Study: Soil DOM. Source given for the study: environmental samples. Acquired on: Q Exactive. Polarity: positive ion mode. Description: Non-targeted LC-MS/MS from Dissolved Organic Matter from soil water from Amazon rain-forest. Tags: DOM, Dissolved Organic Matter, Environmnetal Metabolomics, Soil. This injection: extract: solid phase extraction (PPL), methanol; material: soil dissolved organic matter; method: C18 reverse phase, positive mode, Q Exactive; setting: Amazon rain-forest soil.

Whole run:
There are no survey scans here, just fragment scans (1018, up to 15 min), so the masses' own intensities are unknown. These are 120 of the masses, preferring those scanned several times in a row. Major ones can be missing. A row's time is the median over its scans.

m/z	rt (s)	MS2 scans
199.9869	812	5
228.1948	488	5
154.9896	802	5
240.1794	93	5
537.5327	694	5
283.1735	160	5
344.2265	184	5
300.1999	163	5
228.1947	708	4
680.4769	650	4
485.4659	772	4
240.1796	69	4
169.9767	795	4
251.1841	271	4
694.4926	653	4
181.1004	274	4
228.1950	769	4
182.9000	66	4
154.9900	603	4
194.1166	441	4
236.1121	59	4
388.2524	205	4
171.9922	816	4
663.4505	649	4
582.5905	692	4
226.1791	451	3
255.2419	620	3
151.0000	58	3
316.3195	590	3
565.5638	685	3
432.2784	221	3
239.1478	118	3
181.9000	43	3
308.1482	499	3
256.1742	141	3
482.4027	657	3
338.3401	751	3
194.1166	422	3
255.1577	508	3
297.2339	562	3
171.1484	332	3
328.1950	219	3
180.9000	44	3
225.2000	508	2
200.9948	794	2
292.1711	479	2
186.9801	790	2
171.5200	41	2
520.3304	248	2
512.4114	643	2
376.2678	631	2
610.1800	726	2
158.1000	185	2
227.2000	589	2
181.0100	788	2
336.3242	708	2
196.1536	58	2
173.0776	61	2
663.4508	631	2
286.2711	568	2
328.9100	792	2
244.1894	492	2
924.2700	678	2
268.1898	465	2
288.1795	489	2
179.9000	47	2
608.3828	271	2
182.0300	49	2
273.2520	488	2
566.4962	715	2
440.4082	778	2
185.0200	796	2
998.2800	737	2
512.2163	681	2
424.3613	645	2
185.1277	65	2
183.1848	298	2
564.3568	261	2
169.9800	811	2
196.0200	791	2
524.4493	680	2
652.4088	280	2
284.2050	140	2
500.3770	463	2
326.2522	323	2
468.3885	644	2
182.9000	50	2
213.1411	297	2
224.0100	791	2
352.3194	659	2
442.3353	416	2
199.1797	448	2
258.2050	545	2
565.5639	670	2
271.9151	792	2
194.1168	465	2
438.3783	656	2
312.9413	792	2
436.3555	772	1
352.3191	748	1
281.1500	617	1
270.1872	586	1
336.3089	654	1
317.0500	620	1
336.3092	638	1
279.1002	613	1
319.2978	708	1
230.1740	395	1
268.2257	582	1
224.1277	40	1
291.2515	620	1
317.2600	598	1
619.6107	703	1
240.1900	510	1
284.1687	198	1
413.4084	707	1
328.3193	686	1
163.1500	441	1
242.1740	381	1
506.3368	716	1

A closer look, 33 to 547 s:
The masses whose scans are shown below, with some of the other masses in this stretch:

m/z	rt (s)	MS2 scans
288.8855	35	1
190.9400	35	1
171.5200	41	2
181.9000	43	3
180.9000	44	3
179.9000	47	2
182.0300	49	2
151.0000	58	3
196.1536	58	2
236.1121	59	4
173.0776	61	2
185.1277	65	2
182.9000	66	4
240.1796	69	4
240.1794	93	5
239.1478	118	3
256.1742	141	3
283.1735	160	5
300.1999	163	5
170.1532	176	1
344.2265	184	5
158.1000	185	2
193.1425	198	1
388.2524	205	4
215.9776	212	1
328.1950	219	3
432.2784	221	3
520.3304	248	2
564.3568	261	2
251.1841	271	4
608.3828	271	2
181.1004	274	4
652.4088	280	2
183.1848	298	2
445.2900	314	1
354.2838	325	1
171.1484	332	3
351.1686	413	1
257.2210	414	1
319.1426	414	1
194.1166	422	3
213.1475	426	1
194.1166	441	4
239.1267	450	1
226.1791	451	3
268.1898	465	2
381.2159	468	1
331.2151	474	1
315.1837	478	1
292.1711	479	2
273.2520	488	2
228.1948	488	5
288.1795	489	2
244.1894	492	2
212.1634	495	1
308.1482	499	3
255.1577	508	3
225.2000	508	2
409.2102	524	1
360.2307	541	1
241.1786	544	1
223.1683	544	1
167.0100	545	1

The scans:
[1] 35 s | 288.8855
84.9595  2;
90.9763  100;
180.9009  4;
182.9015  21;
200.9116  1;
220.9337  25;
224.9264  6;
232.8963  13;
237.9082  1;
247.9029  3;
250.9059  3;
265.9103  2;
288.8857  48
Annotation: Likely inorganic or metal-containing ion. (p = 0.65)

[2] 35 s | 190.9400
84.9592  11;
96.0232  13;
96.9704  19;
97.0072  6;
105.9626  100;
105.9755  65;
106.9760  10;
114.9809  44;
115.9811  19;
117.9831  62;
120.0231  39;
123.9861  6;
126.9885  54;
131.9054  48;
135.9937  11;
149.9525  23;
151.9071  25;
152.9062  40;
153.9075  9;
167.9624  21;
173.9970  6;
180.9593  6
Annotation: Likely inorganic or metal-containing ion. (p = 0.65)

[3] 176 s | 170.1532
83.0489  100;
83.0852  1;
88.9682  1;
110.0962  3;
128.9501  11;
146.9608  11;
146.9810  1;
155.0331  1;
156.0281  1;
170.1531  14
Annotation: Composition C10H20NO+; not identified further. May be an in-source fragment. (p = 1.00).
Annotated peaks:
- 83.0489 C5H7O+ (C5H13N lost)
- 170.1531 C10H20NO+ (precursor)

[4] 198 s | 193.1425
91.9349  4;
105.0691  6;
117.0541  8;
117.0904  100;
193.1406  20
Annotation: Likely formula C9H20O4 ([M+H]+, ion C9H21O4+). (p = 0.91).
Annotated peaks:
- 105.0691 C8H9+
- 117.0904 C6H13O2+ (C3H8O2 lost)
- 193.1406 C9H21O4+ (precursor)
Candidates for C9H20O4 [M+H]+, with the chance of each:
- 2,2-bis(2-methoxyethoxy)propane, COCCOC(C)(C)OCCOC: 0.06
- CC(CO)OCCCOCCCO (in silico): 0.05
- 3-[3-(3-hydroxypropoxy)propoxy]propan-1-ol, OCCCOCCCOCCCO: 0.04
- other: 0.85

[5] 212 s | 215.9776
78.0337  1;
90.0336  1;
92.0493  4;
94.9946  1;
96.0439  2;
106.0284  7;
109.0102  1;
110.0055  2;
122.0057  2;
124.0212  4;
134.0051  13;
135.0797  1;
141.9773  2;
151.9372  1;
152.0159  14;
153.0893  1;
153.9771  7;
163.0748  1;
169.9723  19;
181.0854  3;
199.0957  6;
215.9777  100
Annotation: C7H5NO3S2, seen as [M+H]+. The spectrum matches 2-Benzothiazolesulfonic acid, O=S(=O)(O)c1nc2ccccc2s1 (MSI level 2). Class: Organoheterocyclic compounds / Benzothiazoles.
Annotated peaks:
- 78.0337 C5H4N+ (C2H2O3S2 lost)
- 90.0336 C6H4N+ (CH2O3S2 lost)
- 92.0493 C6H6N+ (CO3S2 lost)
- 96.0439 C5H6NO+ (C2O2S2 lost)
- 106.0284 C6H4NO+ (CH2O2S2 lost)
- 109.0102 C6H5S+ (CHNO3S lost)
- 110.0055 C5H4NS+ (C2H2O3S lost)
- 122.0057 C6H4NS+ (CH2O3S lost)
- 124.0212 C6H6NS+ (CO3S lost)
- 134.0051 C7H4NS+ (piece *c1nc2ccccc2s1)
- 141.9773 C5H4NS2+ (C2H2O3 lost)
- 152.0159 C7H6NOS+ (O2S lost)
- 153.9771 C6H4NS2+ (CH2O3 lost)
- 169.9723 C6H4NOS2+ (CH2O2 lost)
- 215.9777 C7H6NO3S2+ (precursor)

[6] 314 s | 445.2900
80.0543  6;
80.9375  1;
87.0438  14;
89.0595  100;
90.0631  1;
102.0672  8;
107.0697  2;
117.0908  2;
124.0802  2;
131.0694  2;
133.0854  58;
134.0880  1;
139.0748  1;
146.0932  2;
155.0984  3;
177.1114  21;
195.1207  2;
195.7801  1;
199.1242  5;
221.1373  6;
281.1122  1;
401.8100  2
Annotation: Small ions: 133.0854 C6H13O3+, 89.0595 C4H9O2+, 87.0438 C4H7O2+. Possible markers: 133.0854 (polyethylene glycol unit), 89.0595 (polyethylene glycol unit). Candidate ion formulas, none certain: C25H42NaO5+ 0.29.

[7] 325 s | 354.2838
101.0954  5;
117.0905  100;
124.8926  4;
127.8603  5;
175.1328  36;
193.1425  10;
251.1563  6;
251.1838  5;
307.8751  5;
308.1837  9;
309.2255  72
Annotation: Likely formula C17H36O6 ([M+NH4]+, ion C17H40NO6+). (p = 0.96). Likely class: Organooxygen compounds.
Annotated peaks:
- 101.0954 C6H13O+
- 117.0905 C6H13O2+
- 175.1328 C9H19O3+
- 193.1425 C9H21O4+ (C8H19NO2 lost)
- 251.1838 C12H27O5+ (C5H13NO lost)
- 309.2255 C15H33O6+ (C2H7N lost)
Candidates for C17H36O6 [M+NH4]+, with the chance of each:
- CCOCC(C)OCC(C)OCC(C)OCC(C)OCC(C)O: 0.43
- CCOC(C)COC(C)COC(C)COC(C)COC(C)CO: 0.11
- CCOCCCOCCCOCCCOCCCOCCCO (in silico): 0.03
- other: 0.43

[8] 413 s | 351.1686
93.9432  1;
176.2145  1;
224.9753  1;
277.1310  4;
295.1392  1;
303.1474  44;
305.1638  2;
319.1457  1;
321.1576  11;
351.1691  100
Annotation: Composition C21H23N2O3+; not identified further. (p = 1.00).
Annotated peaks:
- 303.1474 C20H19N2O+ (CH4O2 lost)
- 321.1576 C20H21N2O2+ (CH2O lost)
- 351.1691 C21H23N2O3+ (precursor)

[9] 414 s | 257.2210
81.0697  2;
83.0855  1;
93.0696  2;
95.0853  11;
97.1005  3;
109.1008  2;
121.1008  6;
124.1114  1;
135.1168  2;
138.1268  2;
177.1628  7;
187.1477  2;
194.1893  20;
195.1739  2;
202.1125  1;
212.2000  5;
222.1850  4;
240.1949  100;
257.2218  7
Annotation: Likely formula C14H28N2O2 ([M+H]+, ion C14H29N2O2+). (p = 0.80). Likely class: Fatty Acyls.
Annotated peaks:
- 95.0853 C7H11+ (C7H18N2O2 lost)
- 121.1008 C9H13+
- 177.1628 C13H21+
- 194.1893 C13H24N+ (CH5NO2 lost)
- 212.2000 C13H26NO+ (CH3NO lost)
- 222.1850 C14H24NO+ (H2O + NH3 lost)
- 240.1949 C14H26NO2+ (NH3 lost)
- 257.2218 C14H29N2O2+ (precursor)
Candidates, with the chance of each:
- tetradecanediamide, NC(=O)CCCCCCCCCCCCC(N)=O as [M+H]+: 0.44
- 13-cyanotridecanoic acid, N#CCCCCCCCCCCCCC(=O)O as [M+NH4]+: 0.07
- other: 0.49

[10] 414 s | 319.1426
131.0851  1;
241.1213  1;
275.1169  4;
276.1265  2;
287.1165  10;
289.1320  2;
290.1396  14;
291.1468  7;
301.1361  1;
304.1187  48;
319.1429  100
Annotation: Composition C20H19N2O2+; not identified further. (p = 1.00).
Annotated peaks:
- 275.1169 C18H15N2O+ (C2H4O lost)
- 287.1165 C19H15N2O+ (CH4O lost)
- 290.1396 C19H18N2O+•
- 304.1187 C19H16N2O2+•
- 319.1429 C20H19N2O2+ (precursor)

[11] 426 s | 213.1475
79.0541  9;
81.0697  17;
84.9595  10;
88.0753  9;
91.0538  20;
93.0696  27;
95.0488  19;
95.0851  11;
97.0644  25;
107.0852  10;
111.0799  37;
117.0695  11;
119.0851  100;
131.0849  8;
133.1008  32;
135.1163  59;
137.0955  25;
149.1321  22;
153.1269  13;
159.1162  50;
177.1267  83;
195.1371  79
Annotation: Likely formula C12H20O3 ([M+H]+, ion C12H21O3+). (p = 0.88).
Annotated peaks:
- 79.0541 C6H7+ (C6H14O3 lost)
- 81.0697 C6H9+ (C6H12O3 lost)
- 91.0538 C7H7+
- 93.0696 C7H9+ (C5H12O3 lost)
- 95.0488 C6H7O+ (C6H14O2 lost)
- 95.0851 C7H11+ (C5H10O3 lost)
- 97.0644 C6H9O+ (C6H12O2 lost)
- 107.0852 C8H11+ (C4H10O3 lost)
- 111.0799 C7H11O+ (C5H10O2 lost)
- 117.0695 C9H9+
- 119.0851 C9H11+
- 131.0849 C10H11+
- 133.1008 C10H13+
- 135.1163 C10H15+ (C2H6O3 lost)
- 137.0955 C9H13O+ (C3H8O2 lost)
- 149.1321 C11H17+ (CH2O2 + H2O lost)
- 153.1269 C10H17O+ (C2H4O2 lost)
- 159.1162 C12H15+ (3 H2O lost)
- 177.1267 C12H17O+ (2 H2O lost)
- 195.1371 C12H19O2+ (H2O lost)

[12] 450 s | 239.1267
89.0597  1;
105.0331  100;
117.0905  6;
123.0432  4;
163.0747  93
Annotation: Likely formula C13H18O4 ([M+H]+, ion C13H19O4+). (p = 0.97). Likely class: Benzene and substituted derivatives.
Annotated peaks:
- 105.0331 C7H5O+ (C6H14O3 lost)
- 117.0905 C6H13O2+ (C7H6O2 lost)
- 163.0747 C10H11O2+ (C3H8O2 lost)

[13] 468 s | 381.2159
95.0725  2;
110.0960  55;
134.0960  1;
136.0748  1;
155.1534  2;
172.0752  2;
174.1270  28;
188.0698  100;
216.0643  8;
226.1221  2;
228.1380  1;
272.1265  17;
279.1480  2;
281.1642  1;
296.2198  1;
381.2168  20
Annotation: Tentative composition C23H29N2O3+. (p = 0.75).
Annotated peaks:
- 110.0960 C7H12N+
- 174.1270 C12H16N+
- 188.0698 C11H10NO2+ (C12H19NO lost)
- 216.0643 C12H10NO3+ (C11H19N lost)
- 272.1265 C16H18NO3+ (C7H11N lost)
- 381.2168 C23H29N2O3+ (precursor)

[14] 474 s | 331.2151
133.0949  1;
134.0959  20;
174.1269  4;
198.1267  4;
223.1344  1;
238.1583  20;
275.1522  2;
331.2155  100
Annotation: Likely formula C23H26N2 ([M+H]+, ion C23H27N2+). (p = 0.88).
Annotated peaks:
- 134.0959 C9H12N+ (C14H15N lost)
- 174.1269 C12H16N+ (C11H11N lost)
- 198.1267 C14H16N+ (C9H11N lost)
- 238.1583 C17H20N+ (C6H7N lost)
- 275.1522 C19H19N2+ (C4H8 lost)
- 331.2155 C23H27N2+ (precursor)

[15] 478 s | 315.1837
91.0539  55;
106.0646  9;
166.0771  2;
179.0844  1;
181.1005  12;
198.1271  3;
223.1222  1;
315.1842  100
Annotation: Composition C22H23N2+; not identified further. (p = 1.00). Likely class: Benzene and substituted derivatives.
Annotated peaks:
- 91.0539 C7H7+
- 106.0646 C7H8N+
- 181.1005 C14H13+ (C8H10N2 lost)
- 198.1271 C14H16N+ (C8H7N lost)
- 315.1842 C22H23N2+ (precursor)

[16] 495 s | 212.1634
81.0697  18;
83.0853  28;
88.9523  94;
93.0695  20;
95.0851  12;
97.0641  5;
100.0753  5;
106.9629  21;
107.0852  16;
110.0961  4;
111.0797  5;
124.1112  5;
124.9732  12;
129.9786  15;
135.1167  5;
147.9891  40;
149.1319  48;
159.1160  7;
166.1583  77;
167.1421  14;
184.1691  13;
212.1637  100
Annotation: Composition C12H22NO2+; not identified further. (p = 1.00).
Annotated peaks:
- 81.0697 C6H9+ (C6H13NO2 lost)
- 83.0853 C6H11+ (C6H11NO2 lost)
- 93.0695 C7H9+ (C5H13NO2 lost)
- 95.0851 C7H11+ (C5H11NO2 lost)
- 97.0641 C6H9O+ (C6H13NO lost)
- 100.0753 C5H10NO+ (C7H12O lost)
- 107.0852 C8H11+ (C4H11NO2 lost)
- 110.0961 C7H12N+ (C5H10O2 lost)
- 111.0797 C7H11O+ (C5H11NO lost)
- 124.1112 C8H14N+ (C4H8O2 lost)
- 135.1167 C10H15+ (C2H7NO2 lost)
- 149.1319 C11H17+ (CH5NO2 lost)
- 159.1160 C12H15+ (2 H2O + NH3 lost)
- 166.1583 C11H20N+ (CH2O2 lost)
- 167.1421 C11H19O+ (CH3NO lost)
- 184.1691 C11H22NO+ (CO lost)
- 212.1637 C12H22NO2+ (precursor)
Candidates, with the chance of each:
- azacyclotridecane-2,13-dione, O=C1CCCCCCCCCCC(=O)N1 as [M+H]+: 0.16
- 12-amino-12-oxododecanoic acid, NC(=O)CCCCCCCCCCC(=O)O as [M+H-H2O]+ (in silico): 0.09
- other: 0.75

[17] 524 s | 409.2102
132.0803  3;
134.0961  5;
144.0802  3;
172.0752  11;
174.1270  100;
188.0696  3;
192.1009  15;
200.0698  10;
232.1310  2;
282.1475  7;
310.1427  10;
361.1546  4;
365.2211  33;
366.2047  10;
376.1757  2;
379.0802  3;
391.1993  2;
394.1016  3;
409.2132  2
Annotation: Likely formula C24H28N2O4 ([M+H]+, ion C24H29N2O4+). (p = 0.88).
Annotated peaks:
- 134.0961 C9H12N+
- 172.0752 C11H10NO+
- 174.1270 C12H16N+
- 192.1009 C11H14NO2+
- 200.0698 C12H10NO2+
- 282.1475 C18H20NO2+ (C6H9NO2 lost)
- 310.1427 C19H20NO3+ (C5H9NO lost)
- 365.2211 C23H29N2O2+ (CO2 lost)
- 366.2047 C23H28NO3+ (HNCO lost)
- 409.2132 C24H29N2O4+ (precursor)

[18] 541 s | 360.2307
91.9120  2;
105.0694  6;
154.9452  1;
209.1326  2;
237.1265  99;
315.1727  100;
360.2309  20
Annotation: Composition C25H30NO+; not identified further. (p = 1.00). Likely class: Benzene and substituted derivatives.
Annotated peaks:
- 105.0694 C8H9+
- 237.1265 C17H17O+ (C8H13N lost)
- 315.1727 C23H23O+ (C2H7N lost)
- 360.2309 C25H30NO+ (precursor)

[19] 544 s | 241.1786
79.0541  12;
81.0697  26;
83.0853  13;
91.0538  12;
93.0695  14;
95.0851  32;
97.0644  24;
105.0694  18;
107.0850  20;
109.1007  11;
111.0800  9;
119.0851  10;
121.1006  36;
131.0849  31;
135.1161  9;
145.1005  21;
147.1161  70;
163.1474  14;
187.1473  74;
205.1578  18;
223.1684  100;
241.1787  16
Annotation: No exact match. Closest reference: FA 18:2;O ([M+H]+ 297.2424), shifted by -56.0626 (-C4H8). Likely C14H24O3, observed as [M+H]+. Likely change: C4H8 fewer (shorter chain). The scaffold is a hypothesis.
Annotated peaks:
- 79.0541 C6H7+ (C8H18O3 lost)
- 81.0697 C6H9+ (C8H16O3 lost)
- 83.0853 C6H11+ (C8H14O3 lost)
- 91.0538 C7H7+
- 93.0695 C7H9+ (C7H16O3 lost)
- 95.0851 C7H11+ (C7H14O3 lost)
- 97.0644 C6H9O+ (C8H16O2 lost)
- 105.0694 C8H9+
- 107.0850 C8H11+ (C6H14O3 lost)
- 109.1007 C8H13+ (C6H12O3 lost)
- 111.0800 C7H11O+ (C7H14O2 lost)
- 119.0851 C9H11+
- 121.1006 C9H13+ (C5H12O3 lost)
- 131.0849 C10H11+
- 135.1161 C10H15+ (C4H10O3 lost)
- 145.1005 C11H13+
- 147.1161 C11H15+
- 163.1474 C12H19+ (C2H6O3 lost)
- 187.1473 C14H19+ (3 H2O lost)
- 205.1578 C14H21O+ (2 H2O lost)
- 223.1684 C14H23O2+ (H2O lost)
- 241.1787 C14H25O3+ (precursor)

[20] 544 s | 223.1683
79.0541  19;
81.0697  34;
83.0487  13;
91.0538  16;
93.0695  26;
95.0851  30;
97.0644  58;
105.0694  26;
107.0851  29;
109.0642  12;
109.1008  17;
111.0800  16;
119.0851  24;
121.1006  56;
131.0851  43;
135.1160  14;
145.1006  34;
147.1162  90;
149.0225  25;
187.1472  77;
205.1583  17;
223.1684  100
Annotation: Comes out with scan 19, and together they fit one molecule, C14H24O3, as [M+H]+ there and [M+H-H2O]+ here. So this ion is probably C14H23O2+.
Annotated peaks:
- 79.0541 C6H7+ (C8H16O2 lost)
- 81.0697 C6H9+ (C8H14O2 lost)
- 83.0487 C5H7O+ (C9H16O lost)
- 91.0538 C7H7+ (C7H16O2 lost)
- 93.0695 C7H9+ (C7H14O2 lost)
- 95.0851 C7H11+ (C7H12O2 lost)
- 97.0644 C6H9O+ (C8H14O lost)
- 105.0694 C8H9+ (C6H14O2 lost)
- 107.0851 C8H11+ (C6H12O2 lost)
- 109.0642 C7H9O+ (C7H14O lost)
- 109.1008 C8H13+ (C6H10O2 lost)
- 111.0800 C7H11O+ (C7H12O lost)
- 119.0851 C9H11+ (C5H12O2 lost)
- 121.1006 C9H13+ (C5H10O2 lost)
- 135.1160 C10H15+ (C4H8O2 lost)
- 145.1006 C11H13+
- 147.1162 C11H15+ (C3H8O2 lost)
- 187.1472 C14H19+ (2 H2O lost)
- 205.1583 C14H21O+ (H2O lost)
- 223.1684 C14H23O2+ (precursor)

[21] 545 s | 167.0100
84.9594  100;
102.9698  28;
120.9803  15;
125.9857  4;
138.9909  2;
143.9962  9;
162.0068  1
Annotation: Probably not a sample metabolite as such: calcium adduct ion, CaC3H8N2O2Na+. (p = 0.86)

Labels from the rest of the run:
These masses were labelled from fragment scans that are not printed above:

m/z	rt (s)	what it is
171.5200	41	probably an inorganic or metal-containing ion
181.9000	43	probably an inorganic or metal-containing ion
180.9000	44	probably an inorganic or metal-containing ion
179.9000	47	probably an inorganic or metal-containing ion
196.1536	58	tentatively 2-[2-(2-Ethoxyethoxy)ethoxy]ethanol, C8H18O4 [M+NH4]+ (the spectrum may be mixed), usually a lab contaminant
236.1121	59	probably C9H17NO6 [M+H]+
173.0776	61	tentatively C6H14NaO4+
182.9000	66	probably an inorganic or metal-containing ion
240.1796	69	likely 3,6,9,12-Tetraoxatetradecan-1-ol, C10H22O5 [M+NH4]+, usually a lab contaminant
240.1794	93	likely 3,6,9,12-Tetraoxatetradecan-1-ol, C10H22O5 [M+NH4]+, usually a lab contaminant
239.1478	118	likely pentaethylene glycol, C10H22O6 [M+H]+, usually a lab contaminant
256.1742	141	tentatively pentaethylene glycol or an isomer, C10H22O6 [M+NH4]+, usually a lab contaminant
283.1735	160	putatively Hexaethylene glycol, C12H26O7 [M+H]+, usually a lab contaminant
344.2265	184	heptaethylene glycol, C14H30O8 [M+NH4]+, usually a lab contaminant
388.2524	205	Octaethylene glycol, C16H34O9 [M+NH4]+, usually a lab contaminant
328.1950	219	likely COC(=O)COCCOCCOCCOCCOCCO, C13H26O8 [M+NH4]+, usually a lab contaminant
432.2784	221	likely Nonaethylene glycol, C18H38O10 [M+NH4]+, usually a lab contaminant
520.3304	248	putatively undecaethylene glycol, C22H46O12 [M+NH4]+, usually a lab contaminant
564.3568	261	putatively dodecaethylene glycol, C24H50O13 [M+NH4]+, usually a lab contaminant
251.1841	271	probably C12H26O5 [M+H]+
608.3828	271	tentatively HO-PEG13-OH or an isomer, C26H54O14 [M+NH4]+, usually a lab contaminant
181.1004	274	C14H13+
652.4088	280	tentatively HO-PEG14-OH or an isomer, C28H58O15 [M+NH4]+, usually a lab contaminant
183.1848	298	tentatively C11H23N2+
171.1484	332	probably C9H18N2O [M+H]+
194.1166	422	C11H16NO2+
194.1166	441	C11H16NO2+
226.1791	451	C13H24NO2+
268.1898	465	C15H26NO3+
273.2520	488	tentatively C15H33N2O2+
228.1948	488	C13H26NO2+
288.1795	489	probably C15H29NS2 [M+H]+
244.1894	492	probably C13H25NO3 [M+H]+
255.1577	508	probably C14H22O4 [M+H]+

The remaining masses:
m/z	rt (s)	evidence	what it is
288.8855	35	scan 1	probably an inorganic or metal-containing ion
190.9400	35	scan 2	probably an inorganic or metal-containing ion
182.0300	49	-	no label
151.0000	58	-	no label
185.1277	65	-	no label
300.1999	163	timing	probably [M+NH4]+ of the molecule that gives 283.1735 (putatively Hexaethylene glycol), usually a lab contaminant
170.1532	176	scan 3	C10H20NO+
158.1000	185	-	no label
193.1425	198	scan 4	probably C9H20O4 [M+H]+
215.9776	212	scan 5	putatively 2-Benzothiazolesulfonic acid, C7H5NO3S2 [M+H]+, usually a lab contaminant
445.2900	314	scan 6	no label
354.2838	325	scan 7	probably C17H36O6 [M+NH4]+
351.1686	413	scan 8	C21H23N2O3+
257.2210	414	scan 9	probably C14H28N2O2 [M+H]+
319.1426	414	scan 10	C20H19N2O2+
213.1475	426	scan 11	probably C12H20O3 [M+H]+
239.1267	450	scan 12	probably C13H18O4 [M+H]+
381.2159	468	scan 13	tentatively C23H29N2O3+
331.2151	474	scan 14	probably C23H26N2 [M+H]+
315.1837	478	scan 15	C22H23N2+
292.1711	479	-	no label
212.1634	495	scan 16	C12H22NO2+
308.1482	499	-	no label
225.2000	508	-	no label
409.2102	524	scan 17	probably C24H28N2O4 [M+H]+
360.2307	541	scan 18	C25H30NO+
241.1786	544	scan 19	probably C14H24O3 [M+H]+
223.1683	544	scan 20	C14H23O2+
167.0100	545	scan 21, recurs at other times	probably a calcium adduct ion (perhaps background, or a peak's tail)

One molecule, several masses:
- At 160 s, 2 masses probably come from one molecule, putatively Hexaethylene glycol (C12H26O7), usually a lab contaminant: 283.1735 [M+H]+ and 300.1999 [M+NH4]+.